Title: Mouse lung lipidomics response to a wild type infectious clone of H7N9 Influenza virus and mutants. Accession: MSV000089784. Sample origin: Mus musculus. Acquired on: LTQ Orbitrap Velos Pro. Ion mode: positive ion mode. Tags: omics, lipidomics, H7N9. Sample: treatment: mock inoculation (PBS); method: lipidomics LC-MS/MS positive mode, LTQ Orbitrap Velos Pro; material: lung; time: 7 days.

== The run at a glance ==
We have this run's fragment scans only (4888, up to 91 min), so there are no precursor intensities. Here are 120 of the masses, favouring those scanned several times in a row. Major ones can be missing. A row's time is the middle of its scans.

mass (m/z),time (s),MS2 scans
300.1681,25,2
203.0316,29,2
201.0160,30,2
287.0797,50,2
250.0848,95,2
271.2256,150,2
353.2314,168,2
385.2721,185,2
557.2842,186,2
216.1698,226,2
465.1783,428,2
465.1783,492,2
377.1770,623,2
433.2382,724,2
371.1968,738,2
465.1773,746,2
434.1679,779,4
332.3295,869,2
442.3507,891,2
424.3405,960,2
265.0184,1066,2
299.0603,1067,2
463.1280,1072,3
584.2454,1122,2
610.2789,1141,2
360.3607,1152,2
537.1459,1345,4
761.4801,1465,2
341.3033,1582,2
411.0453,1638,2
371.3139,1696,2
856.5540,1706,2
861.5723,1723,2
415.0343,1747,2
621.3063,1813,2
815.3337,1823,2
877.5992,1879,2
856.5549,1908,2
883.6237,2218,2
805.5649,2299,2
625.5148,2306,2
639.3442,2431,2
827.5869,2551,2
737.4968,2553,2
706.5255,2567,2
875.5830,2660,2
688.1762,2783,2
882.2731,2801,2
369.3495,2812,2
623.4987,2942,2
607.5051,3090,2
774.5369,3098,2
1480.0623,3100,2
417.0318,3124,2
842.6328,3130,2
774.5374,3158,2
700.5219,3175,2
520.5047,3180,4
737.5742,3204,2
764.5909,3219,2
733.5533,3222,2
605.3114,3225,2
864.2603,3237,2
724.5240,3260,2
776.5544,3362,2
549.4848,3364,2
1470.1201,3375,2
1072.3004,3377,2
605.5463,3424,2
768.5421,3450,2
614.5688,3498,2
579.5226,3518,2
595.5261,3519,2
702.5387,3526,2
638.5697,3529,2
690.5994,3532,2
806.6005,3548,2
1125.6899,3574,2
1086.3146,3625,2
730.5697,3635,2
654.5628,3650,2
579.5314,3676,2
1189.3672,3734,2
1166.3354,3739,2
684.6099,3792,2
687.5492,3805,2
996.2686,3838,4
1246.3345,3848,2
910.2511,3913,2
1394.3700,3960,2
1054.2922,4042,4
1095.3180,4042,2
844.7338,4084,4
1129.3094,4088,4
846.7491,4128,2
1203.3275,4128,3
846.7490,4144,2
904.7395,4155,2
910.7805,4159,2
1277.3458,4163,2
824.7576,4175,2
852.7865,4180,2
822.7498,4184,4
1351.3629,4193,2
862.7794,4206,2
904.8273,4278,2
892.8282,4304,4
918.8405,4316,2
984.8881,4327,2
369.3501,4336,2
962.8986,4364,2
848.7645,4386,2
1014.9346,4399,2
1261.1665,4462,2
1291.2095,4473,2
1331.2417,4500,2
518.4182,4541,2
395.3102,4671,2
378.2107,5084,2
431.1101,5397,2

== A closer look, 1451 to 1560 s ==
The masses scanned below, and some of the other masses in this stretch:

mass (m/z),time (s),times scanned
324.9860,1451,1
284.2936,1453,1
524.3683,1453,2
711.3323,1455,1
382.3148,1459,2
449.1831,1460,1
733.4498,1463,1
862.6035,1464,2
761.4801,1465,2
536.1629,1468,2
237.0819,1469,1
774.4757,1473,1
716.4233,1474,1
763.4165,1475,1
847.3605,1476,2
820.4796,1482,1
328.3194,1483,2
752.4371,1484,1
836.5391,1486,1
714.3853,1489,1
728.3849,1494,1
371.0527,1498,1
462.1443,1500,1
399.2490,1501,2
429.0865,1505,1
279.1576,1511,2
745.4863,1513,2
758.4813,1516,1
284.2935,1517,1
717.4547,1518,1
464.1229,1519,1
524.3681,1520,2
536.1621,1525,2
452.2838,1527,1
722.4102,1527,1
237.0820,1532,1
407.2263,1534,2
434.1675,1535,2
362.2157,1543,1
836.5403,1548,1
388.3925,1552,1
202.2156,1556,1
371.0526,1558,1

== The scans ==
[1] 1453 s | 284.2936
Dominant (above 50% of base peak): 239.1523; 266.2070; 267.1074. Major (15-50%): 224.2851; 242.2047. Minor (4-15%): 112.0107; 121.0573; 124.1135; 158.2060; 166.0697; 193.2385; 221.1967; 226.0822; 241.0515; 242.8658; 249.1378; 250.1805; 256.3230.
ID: Ion formula probably C18H38NO+. Much of the strong signal is not assigned to this ion.

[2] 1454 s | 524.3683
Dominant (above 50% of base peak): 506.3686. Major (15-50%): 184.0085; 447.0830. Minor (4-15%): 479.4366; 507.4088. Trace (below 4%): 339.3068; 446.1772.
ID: Ion formula probably C26H55NO7P+. Much of the strong signal is not assigned to this ion.

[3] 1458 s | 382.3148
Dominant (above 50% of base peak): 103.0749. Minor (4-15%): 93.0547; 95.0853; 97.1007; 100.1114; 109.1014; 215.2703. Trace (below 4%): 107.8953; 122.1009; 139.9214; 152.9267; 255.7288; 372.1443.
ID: By mass alone: 103.0749 C5H11O2+, 100.1114 C6H14N+, 97.1007 C7H13+, 95.0853 C7H11+. Formula: undetermined. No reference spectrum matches.

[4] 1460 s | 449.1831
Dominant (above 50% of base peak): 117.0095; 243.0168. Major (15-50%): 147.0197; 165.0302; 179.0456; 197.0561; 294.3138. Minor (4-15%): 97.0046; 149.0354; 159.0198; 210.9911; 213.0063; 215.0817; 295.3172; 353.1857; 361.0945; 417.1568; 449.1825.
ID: Ion formula probably C20H35O7P2+. (p = 0.58).
Peak assignments:
97.0046 CH6O3P+
147.0197 C5H8O3P+
149.0354 C5H10O3P+
159.0198 C6H8O3P+
165.0302 C5H10O4P+
179.0456 C6H12O4P+
210.9911 C5H9O5P2+
213.0063 C5H11O5P2+
215.0817 C10H16O3P+
243.0168 C6H13O6P2+
353.1857 C19H30O4P+ loss of CH5O3P
361.0945 C15H23O6P2+ loss of C5H12O
417.1568 C19H31O6P2+ loss of CH4O
449.1825 precursor

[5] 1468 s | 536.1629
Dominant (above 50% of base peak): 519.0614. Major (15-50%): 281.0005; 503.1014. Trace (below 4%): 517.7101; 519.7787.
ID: Likely siloxane background ion. This scan alone may not settle the call. (p = 0.93)

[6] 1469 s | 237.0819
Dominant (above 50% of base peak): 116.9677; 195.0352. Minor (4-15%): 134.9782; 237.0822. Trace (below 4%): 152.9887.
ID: Likely inorganic or metal-containing ion. (p = 0.93)

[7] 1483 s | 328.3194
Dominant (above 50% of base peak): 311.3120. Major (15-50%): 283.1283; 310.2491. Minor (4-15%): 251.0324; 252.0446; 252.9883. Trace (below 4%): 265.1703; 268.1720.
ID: Ion formula probably C20H42NO2+. Much of the strong signal is not assigned to this ion.

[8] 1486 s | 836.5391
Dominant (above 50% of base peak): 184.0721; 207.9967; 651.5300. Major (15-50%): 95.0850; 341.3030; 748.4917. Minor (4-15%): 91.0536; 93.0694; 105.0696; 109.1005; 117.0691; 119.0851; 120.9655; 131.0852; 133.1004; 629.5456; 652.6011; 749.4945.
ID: phosphatidylserine; PS 40:6; C46H78NO10P; [M+H]+. Only the total of carbons and double bonds is known.
Peak assignments:
91.0536 C7H7+
93.0694 C7H9+
95.0850 C7H11+
105.0696 C8H9+
109.1005 C8H13+
117.0691 C9H9+
119.0851 C9H11+
131.0852 C10H11+
133.1004 C10H13+
341.3030 C21H41O3+
629.5456 C41H73O4+
652.6011 C44H78NO2+ loss of C2HO8P

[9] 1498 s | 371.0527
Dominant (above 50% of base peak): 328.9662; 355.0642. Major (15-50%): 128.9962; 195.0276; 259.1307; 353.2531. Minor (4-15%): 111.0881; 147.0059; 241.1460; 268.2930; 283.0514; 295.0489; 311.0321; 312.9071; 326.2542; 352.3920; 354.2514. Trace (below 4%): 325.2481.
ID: Likely metal adduct ion. This scan alone may not settle the call. (p = 0.75)

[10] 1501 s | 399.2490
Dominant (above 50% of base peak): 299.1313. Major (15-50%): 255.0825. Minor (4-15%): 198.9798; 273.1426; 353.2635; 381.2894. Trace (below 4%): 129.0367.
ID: The ion is C18H40O7P+. This scan alone may not settle the call. Much of the strong signal is not assigned to this ion.

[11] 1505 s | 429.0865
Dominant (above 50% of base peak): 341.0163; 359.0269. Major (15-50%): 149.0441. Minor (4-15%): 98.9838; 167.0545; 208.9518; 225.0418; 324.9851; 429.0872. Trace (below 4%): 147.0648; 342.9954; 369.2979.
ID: Likely siloxane background ion. (p = 0.95)

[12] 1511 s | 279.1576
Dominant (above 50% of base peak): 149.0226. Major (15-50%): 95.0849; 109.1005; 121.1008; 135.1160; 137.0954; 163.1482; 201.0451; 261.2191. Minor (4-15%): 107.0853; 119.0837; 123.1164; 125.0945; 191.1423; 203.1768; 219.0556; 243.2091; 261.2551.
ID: Likely formula C16H22O4 ([M+H]+, ion C16H23O4+). (p = 0.96). Class: Benzene and substituted derivatives.
Peak assignments:
95.0849 C7H11+ loss of C9H12O4
107.0853 C8H11+ loss of C8H12O4
109.1005 C8H13+ loss of C8H10O4
121.1008 C9H13+ loss of C7H10O4
123.1164 C9H15+ loss of C7H8O4
135.1160 C10H15+ loss of C6H8O4
137.0954 C9H13O+ loss of C7H10O3
149.0226 C8H5O3+ loss of C8H18O
163.1482 C12H19+ loss of C4H4O4
191.1423 C13H19O+ loss of C3H4O3

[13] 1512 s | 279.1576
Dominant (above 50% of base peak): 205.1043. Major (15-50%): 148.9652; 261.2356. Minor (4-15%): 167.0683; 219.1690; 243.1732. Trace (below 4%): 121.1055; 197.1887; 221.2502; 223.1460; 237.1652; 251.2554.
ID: The ion is C16H23O4+. This scan alone may not settle the call. Much of the strong signal is not assigned to this ion.

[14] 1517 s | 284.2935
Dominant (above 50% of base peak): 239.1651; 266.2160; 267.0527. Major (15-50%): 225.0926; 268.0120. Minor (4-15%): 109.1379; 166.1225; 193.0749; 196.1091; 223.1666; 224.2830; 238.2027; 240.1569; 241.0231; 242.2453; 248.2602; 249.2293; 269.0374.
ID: Ion formula probably C18H38NO+. Much of the strong signal is not assigned to this ion.

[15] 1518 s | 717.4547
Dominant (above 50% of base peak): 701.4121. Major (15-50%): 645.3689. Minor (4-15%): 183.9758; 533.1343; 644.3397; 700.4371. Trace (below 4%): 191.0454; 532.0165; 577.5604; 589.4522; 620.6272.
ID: Ion formula probably C42H61N4O6+. This scan alone may not settle the call. Much of the strong signal is not assigned to this ion.

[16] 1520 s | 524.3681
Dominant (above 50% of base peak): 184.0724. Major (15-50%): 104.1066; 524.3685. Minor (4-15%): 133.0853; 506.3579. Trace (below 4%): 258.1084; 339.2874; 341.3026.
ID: lysophosphatidylcholine; LPC 18:0; C26H54NO7P; [M+H]+. Branching and the place of the chain on the backbone are not determined.
Peak assignments:
104.1066 C5H14NO+
184.0724 C5H15NO4P+
506.3579 C26H53NO6P+ loss of H2O
524.3685 precursor

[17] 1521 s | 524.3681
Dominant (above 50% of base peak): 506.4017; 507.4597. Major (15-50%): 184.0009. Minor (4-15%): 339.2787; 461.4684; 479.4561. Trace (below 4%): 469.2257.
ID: The ion is C26H55NO7P+. This scan alone may not settle the call. Much of the strong signal is not assigned to this ion.

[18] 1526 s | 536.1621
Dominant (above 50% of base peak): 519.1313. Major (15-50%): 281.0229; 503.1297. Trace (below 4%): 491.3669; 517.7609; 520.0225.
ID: Likely siloxane background ion. This scan alone may not settle the call. (p = 0.93)

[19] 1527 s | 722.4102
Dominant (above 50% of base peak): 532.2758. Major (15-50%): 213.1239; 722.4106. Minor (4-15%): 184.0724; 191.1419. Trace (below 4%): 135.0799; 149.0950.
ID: Likely formula C42H57N3O6 ([M+Na]+, ion C42H57N3NaO6+). (p = 0.89). Class: Benzene and substituted derivatives.
Peak assignments:
191.1419 C13H19O+
213.1239 C13H18NaO+
532.2758 C29H39N3NaO5+ loss of C13H18O
722.4106 precursor

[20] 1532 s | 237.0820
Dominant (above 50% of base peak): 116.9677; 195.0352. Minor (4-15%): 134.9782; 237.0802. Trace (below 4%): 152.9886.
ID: Likely inorganic or metal-containing ion. (p = 0.93)

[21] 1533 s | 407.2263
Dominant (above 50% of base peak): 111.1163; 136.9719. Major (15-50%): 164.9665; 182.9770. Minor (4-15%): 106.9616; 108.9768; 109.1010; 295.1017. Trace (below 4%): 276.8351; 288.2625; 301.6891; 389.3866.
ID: Likely formula C20H38O4S2 ([M+H]+, ion C20H39O4S2+). (p = 0.97).
Peak assignments:
106.9616 C2H3OS2+
108.9768 C2H5OS2+
109.1010 C8H13+
111.1163 C8H15+
136.9719 C3H5O2S2+
164.9665 C4H5O3S2+
182.9770 C4H7O4S2+
295.1017 C12H23O4S2+ loss of C8H16
Chance of each structure for C20H38O4S2 [M+H]+:
CCCCC(CC)COC(=O)CSSCC(=O)OCC(CC)CCCC (14%)
CC(C)CCCCCOC(=O)CSSCC(=O)OCCCCCC(C)C (12%)
octyl 2-[(2-octoxy-2-oxoethyl)disulfanyl]acetate, CCCCCCCCOC(=O)CSSCC(=O)OCCCCCCCC (6%)
other (68%)

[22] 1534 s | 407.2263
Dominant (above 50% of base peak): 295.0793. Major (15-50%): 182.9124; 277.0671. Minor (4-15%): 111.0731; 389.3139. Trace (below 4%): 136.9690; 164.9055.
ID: The ion is C20H39O4S2+. This scan alone may not settle the call. Much of the strong signal is not assigned to this ion.

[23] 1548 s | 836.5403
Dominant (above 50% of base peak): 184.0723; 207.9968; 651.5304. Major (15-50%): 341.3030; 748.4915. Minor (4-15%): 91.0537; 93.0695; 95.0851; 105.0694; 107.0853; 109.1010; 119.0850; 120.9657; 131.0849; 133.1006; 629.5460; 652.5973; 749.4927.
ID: Lipid: PS 40:6 (C46H78NO10P, [M+H]+). Sum composition; the individual chains are not resolved.
Peak assignments:
91.0537 C7H7+
93.0695 C7H9+
95.0851 C7H11+
105.0694 C8H9+
107.0853 C8H11+
109.1010 C8H13+
119.0850 C9H11+
131.0849 C10H11+
133.1006 C10H13+
341.3030 C21H41O3+
629.5460 C41H73O4+
652.5973 C44H78NO2+ loss of C2HO8P
748.4915 C42H71NO8P+ loss of C4H8O2

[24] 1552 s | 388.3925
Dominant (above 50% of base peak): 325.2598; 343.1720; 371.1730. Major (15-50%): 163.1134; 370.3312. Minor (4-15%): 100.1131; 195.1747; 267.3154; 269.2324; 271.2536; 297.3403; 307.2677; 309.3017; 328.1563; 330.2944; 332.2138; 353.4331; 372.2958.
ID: Ion formula probably C27H50N+. This scan alone may not settle the call.

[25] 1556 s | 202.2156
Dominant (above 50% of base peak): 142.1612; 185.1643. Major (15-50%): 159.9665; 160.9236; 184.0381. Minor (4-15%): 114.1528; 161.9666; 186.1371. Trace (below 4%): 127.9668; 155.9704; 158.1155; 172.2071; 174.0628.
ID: Ion formula probably C12H28NO+. Much of the strong signal is not assigned to this ion.

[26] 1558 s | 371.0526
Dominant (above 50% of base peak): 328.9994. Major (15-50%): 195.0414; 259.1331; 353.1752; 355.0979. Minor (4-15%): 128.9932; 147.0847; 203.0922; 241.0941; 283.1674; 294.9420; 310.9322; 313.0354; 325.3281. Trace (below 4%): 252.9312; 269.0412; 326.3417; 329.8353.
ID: Likely metal adduct ion. This scan alone may not settle the call. (p = 0.76)

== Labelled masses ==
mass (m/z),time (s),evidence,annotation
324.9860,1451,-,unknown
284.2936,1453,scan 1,tentatively C18H38NO+ (the spectrum may be mixed)
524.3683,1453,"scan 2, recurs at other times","tentatively C26H55NO7P+ (the spectrum may be mixed) (perhaps background, or a peak's tail)"
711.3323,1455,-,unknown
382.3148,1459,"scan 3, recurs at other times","unknown (perhaps background, or a peak's tail)"
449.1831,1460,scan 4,tentatively C20H35O7P2+
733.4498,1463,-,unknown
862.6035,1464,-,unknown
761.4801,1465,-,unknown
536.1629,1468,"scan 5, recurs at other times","probably a siloxane background ion (perhaps background, or a peak's tail)"
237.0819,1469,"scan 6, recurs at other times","probably an inorganic or metal-containing ion (perhaps background, or a peak's tail)"
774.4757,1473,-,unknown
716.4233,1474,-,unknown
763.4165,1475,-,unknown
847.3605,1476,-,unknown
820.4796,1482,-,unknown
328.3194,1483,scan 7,tentatively C20H42NO2+ (the spectrum may be mixed)
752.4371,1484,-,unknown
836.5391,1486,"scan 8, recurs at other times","PS 40:6, C46H78NO10P [M+H]+ (perhaps background, or a peak's tail)"
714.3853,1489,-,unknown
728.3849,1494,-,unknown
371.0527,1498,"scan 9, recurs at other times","probably a metal adduct ion (perhaps background, or a peak's tail)"
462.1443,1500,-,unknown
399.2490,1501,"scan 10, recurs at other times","probably C18H40O7P+ (the spectrum may be mixed) (perhaps background, or a peak's tail)"
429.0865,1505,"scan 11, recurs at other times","probably a siloxane background ion (perhaps background, or a peak's tail)"
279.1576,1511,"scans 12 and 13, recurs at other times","probably C16H22O4 [M+H]+ (perhaps background, or a peak's tail)"
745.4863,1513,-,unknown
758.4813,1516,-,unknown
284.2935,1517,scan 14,tentatively C18H38NO+ (the spectrum may be mixed)
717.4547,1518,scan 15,tentatively C42H61N4O6+ (the spectrum may be mixed)
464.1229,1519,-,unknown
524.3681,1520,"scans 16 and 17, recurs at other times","LPC 18:0, C26H54NO7P [M+H]+ (perhaps background, or a peak's tail)"
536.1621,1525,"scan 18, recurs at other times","probably a siloxane background ion (perhaps background, or a peak's tail)"
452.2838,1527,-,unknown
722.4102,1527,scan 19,probably C42H57N3O6 [M+Na]+
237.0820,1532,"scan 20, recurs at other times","probably an inorganic or metal-containing ion (perhaps background, or a peak's tail)"
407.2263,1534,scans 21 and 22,probably C20H38O4S2 [M+H]+
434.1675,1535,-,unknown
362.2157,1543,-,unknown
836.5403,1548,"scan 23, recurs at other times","PS 40:6, C46H78NO10P [M+H]+ (perhaps background, or a peak's tail)"
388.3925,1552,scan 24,tentatively C27H50N+
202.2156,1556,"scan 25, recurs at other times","tentatively C12H28NO+ (the spectrum may be mixed) (perhaps background, or a peak's tail)"
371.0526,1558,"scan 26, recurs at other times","probably a metal adduct ion (perhaps background, or a peak's tail)"